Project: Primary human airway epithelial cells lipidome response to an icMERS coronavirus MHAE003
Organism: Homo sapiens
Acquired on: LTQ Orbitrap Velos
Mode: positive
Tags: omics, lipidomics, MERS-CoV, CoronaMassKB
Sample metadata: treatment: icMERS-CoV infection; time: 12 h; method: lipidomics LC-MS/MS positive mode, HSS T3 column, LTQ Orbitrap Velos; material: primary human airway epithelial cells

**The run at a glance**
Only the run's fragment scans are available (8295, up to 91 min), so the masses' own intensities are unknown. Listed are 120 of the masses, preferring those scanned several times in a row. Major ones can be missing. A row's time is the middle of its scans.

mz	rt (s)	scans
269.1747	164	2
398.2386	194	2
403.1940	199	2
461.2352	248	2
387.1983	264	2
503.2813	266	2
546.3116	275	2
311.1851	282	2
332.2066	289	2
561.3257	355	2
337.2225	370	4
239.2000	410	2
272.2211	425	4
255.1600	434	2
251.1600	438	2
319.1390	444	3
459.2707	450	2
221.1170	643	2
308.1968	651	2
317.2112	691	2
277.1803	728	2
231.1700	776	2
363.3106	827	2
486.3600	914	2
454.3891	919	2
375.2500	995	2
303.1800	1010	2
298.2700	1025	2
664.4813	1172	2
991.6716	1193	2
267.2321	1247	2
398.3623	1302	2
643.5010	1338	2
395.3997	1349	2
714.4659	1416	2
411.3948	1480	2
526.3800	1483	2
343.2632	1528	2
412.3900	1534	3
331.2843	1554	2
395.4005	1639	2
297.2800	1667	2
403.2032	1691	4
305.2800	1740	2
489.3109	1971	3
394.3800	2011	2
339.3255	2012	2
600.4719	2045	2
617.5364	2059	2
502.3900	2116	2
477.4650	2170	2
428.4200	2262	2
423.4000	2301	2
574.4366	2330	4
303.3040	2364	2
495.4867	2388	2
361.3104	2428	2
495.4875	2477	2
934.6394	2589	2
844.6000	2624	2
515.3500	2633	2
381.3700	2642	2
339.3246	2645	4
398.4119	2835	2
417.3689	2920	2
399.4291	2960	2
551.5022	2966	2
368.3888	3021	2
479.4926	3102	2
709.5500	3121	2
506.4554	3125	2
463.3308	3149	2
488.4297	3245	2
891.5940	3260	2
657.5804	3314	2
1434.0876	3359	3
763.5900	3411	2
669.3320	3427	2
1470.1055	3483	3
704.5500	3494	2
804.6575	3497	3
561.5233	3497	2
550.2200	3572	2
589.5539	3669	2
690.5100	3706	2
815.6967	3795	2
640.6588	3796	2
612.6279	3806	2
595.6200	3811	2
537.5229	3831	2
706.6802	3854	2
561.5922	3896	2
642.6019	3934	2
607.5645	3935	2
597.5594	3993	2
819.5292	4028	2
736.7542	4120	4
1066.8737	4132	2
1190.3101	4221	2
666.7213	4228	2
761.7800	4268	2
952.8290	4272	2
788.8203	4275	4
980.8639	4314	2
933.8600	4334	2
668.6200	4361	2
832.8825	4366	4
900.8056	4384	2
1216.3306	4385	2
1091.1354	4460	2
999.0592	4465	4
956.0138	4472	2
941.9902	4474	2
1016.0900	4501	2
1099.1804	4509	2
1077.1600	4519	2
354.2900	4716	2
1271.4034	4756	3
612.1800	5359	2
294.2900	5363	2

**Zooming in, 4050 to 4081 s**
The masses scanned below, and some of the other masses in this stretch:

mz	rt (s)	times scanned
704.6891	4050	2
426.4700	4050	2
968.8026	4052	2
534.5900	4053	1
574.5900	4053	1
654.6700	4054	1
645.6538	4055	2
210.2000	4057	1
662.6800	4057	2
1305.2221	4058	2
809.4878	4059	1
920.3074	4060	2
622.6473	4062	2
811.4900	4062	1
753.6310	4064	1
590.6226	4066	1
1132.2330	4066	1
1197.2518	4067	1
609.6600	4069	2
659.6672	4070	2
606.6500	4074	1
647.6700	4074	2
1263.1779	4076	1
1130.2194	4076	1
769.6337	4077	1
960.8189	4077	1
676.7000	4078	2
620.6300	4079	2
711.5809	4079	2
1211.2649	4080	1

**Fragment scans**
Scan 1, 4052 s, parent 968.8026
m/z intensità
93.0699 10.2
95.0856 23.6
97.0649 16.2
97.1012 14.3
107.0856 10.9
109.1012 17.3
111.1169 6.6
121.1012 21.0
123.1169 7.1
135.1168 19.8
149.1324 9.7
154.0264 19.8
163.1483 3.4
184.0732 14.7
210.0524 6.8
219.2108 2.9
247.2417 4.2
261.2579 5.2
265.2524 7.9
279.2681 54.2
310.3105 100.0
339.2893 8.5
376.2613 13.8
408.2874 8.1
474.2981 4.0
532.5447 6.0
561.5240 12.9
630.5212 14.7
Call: Likely formula C57H110NO8P ([M+H]+, ion C57H111NO8P+).
Assigned peaks: 630.5212 = C36H73NO5P+ | 561.5240 = C37H69O3+ | 376.2613 = C19H39NO4P+ | 339.2893 = C21H39O3+ | 310.3105 = C20H40NO+ | 279.2681 = C19H35O+ | 265.2524 = C18H33O+ | 261.2579 = C19H33+ | 247.2417 = C18H31+ | 210.0524 = C6H13NO5P+ | 184.0732 = C5H15NO4P+ | 154.0264 = C3H9NO4P+ | 149.1324 = C11H17+ | 135.1168 = C10H15+ | 123.1169 = C9H15+ | 121.1012 = C9H13+ | 111.1169 = C8H15+ | 109.1012 = C8H13+ | 107.0856 = C8H11+ | 97.1012 = C7H13+ | 97.0649 = C6H9O+ | 95.0856 = C7H11+ | 93.0699 = C7H9+
Structure candidates for C57H110NO8P [M+H]+, most likely first: CCCCCCCCC=CCCCCCCCC(=O)OC(COC=CCCCCCCCCCCCCCC)COP(=O)(O)OCCNC(=O)CCCCCCCCCCCCCCCCC (0.10) | not listed (0.90)

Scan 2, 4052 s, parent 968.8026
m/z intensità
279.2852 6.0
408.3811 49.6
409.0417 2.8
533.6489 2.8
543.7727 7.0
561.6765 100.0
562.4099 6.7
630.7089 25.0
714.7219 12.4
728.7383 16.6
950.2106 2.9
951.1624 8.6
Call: Ion formula probably C57H111NO8P+. This scan alone may not settle the call.

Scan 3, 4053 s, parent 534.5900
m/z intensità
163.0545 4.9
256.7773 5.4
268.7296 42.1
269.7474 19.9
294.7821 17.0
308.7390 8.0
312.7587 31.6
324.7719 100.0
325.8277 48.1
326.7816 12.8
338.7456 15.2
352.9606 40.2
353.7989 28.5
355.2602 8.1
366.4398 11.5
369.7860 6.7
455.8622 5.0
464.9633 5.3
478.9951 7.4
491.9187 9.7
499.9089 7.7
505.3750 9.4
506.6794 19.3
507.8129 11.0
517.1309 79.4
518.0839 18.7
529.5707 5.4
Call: Reads as inorganic or metal-containing ion.

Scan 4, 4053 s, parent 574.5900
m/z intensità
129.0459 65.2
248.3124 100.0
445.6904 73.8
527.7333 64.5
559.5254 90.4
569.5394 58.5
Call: Reads as inorganic or metal-containing ion.

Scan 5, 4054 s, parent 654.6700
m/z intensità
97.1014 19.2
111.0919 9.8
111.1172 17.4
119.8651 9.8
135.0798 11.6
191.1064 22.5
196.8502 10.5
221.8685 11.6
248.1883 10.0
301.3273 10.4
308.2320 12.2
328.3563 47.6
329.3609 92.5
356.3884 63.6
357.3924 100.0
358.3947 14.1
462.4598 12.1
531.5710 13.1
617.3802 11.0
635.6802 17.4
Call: Fragments with one fitting formula: 111.1172 C8H15+, 111.0919 C6H11N2+, 97.1014 C7H13+. Formula: undetermined. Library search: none.

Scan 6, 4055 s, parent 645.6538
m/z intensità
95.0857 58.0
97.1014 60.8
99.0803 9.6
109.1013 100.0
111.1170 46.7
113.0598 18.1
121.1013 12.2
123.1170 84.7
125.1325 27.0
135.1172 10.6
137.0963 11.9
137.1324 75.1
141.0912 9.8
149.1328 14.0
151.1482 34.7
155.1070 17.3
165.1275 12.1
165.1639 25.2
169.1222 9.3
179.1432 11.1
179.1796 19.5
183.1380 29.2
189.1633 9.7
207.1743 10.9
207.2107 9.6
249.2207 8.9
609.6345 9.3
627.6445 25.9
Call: Ion formula probably C44H85O2+.
Assigned peaks: 627.6445 = C44H83O+ | 609.6345 = C44H81+ | 249.2207 = C17H29O+ | 207.2107 = C15H27+ | 207.1743 = C14H23O+ | 189.1633 = C14H21+ | 183.1380 = C11H19O2+ | 179.1796 = C13H23+ | 179.1432 = C12H19O+ | 169.1222 = C10H17O2+ | 165.1639 = C12H21+ | 165.1275 = C11H17O+ | 155.1070 = C9H15O2+ | 151.1482 = C11H19+ | 149.1328 = C11H17+ | 141.0912 = C8H13O2+ | 137.1324 = C10H17+ | 137.0963 = C9H13O+ | 135.1172 = C10H15+ | 125.1325 = C9H17+ | 123.1170 = C9H15+ | 121.1013 = C9H13+ | 113.0598 = C6H9O2+ | 111.1170 = C8H15+ | 109.1013 = C8H13+ | 99.0803 = C6H11O+ | 97.1014 = C7H13+ | 95.0857 = C7H11+

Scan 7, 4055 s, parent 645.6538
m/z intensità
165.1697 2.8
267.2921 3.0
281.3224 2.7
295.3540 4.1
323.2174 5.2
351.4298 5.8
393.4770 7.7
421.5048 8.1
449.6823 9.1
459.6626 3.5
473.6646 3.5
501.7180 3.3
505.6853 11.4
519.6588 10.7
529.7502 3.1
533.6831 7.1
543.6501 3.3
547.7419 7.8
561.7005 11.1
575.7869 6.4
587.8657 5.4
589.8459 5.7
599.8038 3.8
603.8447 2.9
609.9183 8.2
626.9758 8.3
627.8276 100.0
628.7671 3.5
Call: Reads as inorganic or metal-containing ion.

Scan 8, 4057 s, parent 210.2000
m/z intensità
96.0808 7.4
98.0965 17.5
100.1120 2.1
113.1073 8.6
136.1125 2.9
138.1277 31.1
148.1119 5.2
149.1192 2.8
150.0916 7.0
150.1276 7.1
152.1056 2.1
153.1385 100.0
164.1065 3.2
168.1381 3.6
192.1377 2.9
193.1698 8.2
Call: Formula: undetermined. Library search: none.

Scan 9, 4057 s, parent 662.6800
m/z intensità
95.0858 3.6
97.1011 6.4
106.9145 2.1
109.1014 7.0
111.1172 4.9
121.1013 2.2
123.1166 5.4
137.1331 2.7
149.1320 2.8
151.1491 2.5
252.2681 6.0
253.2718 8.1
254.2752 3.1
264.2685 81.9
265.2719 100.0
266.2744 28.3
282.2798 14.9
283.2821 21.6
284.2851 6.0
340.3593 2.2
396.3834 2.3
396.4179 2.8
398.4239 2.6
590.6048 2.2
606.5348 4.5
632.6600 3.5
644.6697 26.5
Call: Ion formula probably C44H88NO2+.

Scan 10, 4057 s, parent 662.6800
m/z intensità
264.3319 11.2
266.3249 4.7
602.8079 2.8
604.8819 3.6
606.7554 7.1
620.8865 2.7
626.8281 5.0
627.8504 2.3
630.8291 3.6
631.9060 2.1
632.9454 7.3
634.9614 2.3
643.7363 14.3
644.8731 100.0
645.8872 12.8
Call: Reads as inorganic or metal-containing ion.

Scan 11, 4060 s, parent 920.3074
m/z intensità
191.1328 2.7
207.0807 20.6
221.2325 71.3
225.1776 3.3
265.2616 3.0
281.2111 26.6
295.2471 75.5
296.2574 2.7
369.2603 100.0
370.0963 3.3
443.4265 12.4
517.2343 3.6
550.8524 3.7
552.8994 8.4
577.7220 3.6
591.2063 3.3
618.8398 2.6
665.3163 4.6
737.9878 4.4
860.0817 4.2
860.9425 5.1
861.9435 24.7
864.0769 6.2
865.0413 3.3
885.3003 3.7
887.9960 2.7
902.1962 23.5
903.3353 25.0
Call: Ion formula probably C39H54NO24+. This scan alone may not settle the call. Much of the strong signal is not assigned to this ion.

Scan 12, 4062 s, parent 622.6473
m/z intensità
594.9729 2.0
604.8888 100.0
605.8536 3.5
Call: Ion formula probably C41H84NO2+. This scan alone may not settle the call. Much of the strong signal is not assigned to this ion.

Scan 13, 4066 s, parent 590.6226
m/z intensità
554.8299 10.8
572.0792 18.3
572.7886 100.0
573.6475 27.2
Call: Ion formula probably C40H80NO+.

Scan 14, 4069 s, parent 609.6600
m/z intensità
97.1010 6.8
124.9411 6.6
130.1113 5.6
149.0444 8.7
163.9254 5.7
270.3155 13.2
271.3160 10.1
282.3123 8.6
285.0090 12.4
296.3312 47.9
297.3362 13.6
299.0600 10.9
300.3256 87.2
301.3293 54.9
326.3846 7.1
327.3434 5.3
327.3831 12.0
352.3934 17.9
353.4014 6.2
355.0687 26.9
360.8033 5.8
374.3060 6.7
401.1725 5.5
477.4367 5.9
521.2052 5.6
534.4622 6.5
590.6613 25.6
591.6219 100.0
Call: Reads as inorganic or metal-containing ion. This scan alone may not settle the call.

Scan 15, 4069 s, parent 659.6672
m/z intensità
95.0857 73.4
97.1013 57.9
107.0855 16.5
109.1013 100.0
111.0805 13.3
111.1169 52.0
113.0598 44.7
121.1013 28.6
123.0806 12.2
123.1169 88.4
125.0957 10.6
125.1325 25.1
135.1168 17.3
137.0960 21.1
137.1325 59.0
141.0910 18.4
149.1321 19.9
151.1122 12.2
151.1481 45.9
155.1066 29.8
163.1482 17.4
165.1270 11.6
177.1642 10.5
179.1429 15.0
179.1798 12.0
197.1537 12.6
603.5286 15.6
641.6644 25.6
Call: Candidate ion formulas, none certain: C45H87O2+ 0.72. If C45H87O2+: peaks explained: 197.1537 C12H21O2+, 179.1798 C13H23+, 179.1429 C12H19O+, 177.1642 C13H21+, 165.1270 C11H17O+, 163.1482 C12H19+, 155.1066 C9H15O2+, 151.1481 C11H19+, 151.1122 C10H15O+, 149.1321 C11H17+, 141.0910 C8H13O2+, 137.1325 C10H17+, 137.0960 C9H13O+, 135.1168 C10H15+, 125.1325 C9H17+, 125.0957 C8H13O+, 123.1169 C9H15+, 123.0806 C8H11O+, 121.1013 C9H13+, 113.0598 C6H9O2+, 111.1169 C8H15+, 111.0805 C7H11O+, 109.1013 C8H13+, 107.0855 C8H11+, 97.1013 C7H13+, 95.0857 C7H11+. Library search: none.

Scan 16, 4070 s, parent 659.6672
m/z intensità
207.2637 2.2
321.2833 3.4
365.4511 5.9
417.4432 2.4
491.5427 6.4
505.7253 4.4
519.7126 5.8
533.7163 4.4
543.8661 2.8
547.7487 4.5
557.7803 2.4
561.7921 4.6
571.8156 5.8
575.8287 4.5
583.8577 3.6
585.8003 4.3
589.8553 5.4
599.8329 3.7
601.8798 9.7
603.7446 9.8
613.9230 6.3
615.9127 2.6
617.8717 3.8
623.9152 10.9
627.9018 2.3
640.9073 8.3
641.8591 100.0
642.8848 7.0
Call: Reads as inorganic or metal-containing ion.

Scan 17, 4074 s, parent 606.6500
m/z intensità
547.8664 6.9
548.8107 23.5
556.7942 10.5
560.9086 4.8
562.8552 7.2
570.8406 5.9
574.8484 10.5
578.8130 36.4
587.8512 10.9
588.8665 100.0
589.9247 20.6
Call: Reads as inorganic or metal-containing ion.

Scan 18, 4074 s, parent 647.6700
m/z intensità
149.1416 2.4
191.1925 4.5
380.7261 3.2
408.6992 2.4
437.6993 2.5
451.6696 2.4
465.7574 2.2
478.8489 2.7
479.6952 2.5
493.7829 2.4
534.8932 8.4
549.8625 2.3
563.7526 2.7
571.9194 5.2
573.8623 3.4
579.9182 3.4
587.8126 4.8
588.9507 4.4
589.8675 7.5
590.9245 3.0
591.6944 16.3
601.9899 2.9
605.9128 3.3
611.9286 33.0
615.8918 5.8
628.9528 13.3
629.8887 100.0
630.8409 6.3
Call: Reads as inorganic or metal-containing ion.

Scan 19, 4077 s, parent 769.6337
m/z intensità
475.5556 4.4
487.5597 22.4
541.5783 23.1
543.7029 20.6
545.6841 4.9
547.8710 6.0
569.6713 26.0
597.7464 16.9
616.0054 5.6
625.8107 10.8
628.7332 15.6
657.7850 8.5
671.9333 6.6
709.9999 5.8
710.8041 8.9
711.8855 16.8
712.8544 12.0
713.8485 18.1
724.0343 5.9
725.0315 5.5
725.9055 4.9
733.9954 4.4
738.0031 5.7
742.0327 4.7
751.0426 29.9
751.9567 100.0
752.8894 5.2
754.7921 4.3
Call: Ion formula probably C47H86NaO6+. This scan alone may not settle the call.

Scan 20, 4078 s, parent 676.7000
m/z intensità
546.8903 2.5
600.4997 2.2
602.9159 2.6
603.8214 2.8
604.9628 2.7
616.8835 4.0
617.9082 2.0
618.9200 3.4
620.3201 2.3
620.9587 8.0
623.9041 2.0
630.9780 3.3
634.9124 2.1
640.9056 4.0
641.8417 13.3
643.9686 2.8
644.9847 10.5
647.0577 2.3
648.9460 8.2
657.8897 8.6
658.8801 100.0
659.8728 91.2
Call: Reads as inorganic or metal-containing ion.

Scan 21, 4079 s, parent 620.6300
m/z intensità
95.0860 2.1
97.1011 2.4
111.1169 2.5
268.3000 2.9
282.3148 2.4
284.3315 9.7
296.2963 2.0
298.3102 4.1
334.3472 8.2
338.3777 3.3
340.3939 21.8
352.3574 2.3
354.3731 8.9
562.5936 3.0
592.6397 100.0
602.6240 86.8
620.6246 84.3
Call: Reads as inorganic or metal-containing ion. This scan alone may not settle the call.

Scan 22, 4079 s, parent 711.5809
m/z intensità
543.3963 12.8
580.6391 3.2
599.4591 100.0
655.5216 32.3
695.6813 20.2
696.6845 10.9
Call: Losses from the precursor: C4H8 to 655.5216. Candidate ion formulas, none certain: C48H75N2O2+ 0.10. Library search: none.

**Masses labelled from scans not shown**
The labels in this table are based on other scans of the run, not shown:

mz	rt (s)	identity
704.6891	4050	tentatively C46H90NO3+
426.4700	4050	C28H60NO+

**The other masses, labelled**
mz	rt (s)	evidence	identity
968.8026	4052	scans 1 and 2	probably C57H110NO8P [M+H]+
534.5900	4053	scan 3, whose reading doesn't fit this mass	unknown
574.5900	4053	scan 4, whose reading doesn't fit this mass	unknown
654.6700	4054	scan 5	unknown
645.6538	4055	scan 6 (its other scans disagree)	tentatively C44H85O2+
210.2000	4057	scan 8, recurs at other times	unknown (perhaps background, or a peak's tail)
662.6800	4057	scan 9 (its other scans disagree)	tentatively C44H88NO2+
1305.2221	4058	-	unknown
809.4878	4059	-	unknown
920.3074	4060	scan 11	tentatively C39H54NO24+ (the spectrum may be mixed)
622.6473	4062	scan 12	tentatively C41H84NO2+ (the spectrum may be mixed)
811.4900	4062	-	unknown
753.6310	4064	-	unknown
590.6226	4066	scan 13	tentatively C40H80NO+
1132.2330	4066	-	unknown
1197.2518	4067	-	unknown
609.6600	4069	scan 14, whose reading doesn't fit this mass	unknown
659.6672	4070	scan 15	unknown
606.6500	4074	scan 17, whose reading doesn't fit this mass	unknown
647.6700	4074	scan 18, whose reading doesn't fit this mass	unknown
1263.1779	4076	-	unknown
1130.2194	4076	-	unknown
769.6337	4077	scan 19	tentatively C47H86NaO6+
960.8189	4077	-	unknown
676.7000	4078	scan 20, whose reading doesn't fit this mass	unknown
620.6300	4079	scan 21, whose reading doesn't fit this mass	unknown
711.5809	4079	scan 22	unknown
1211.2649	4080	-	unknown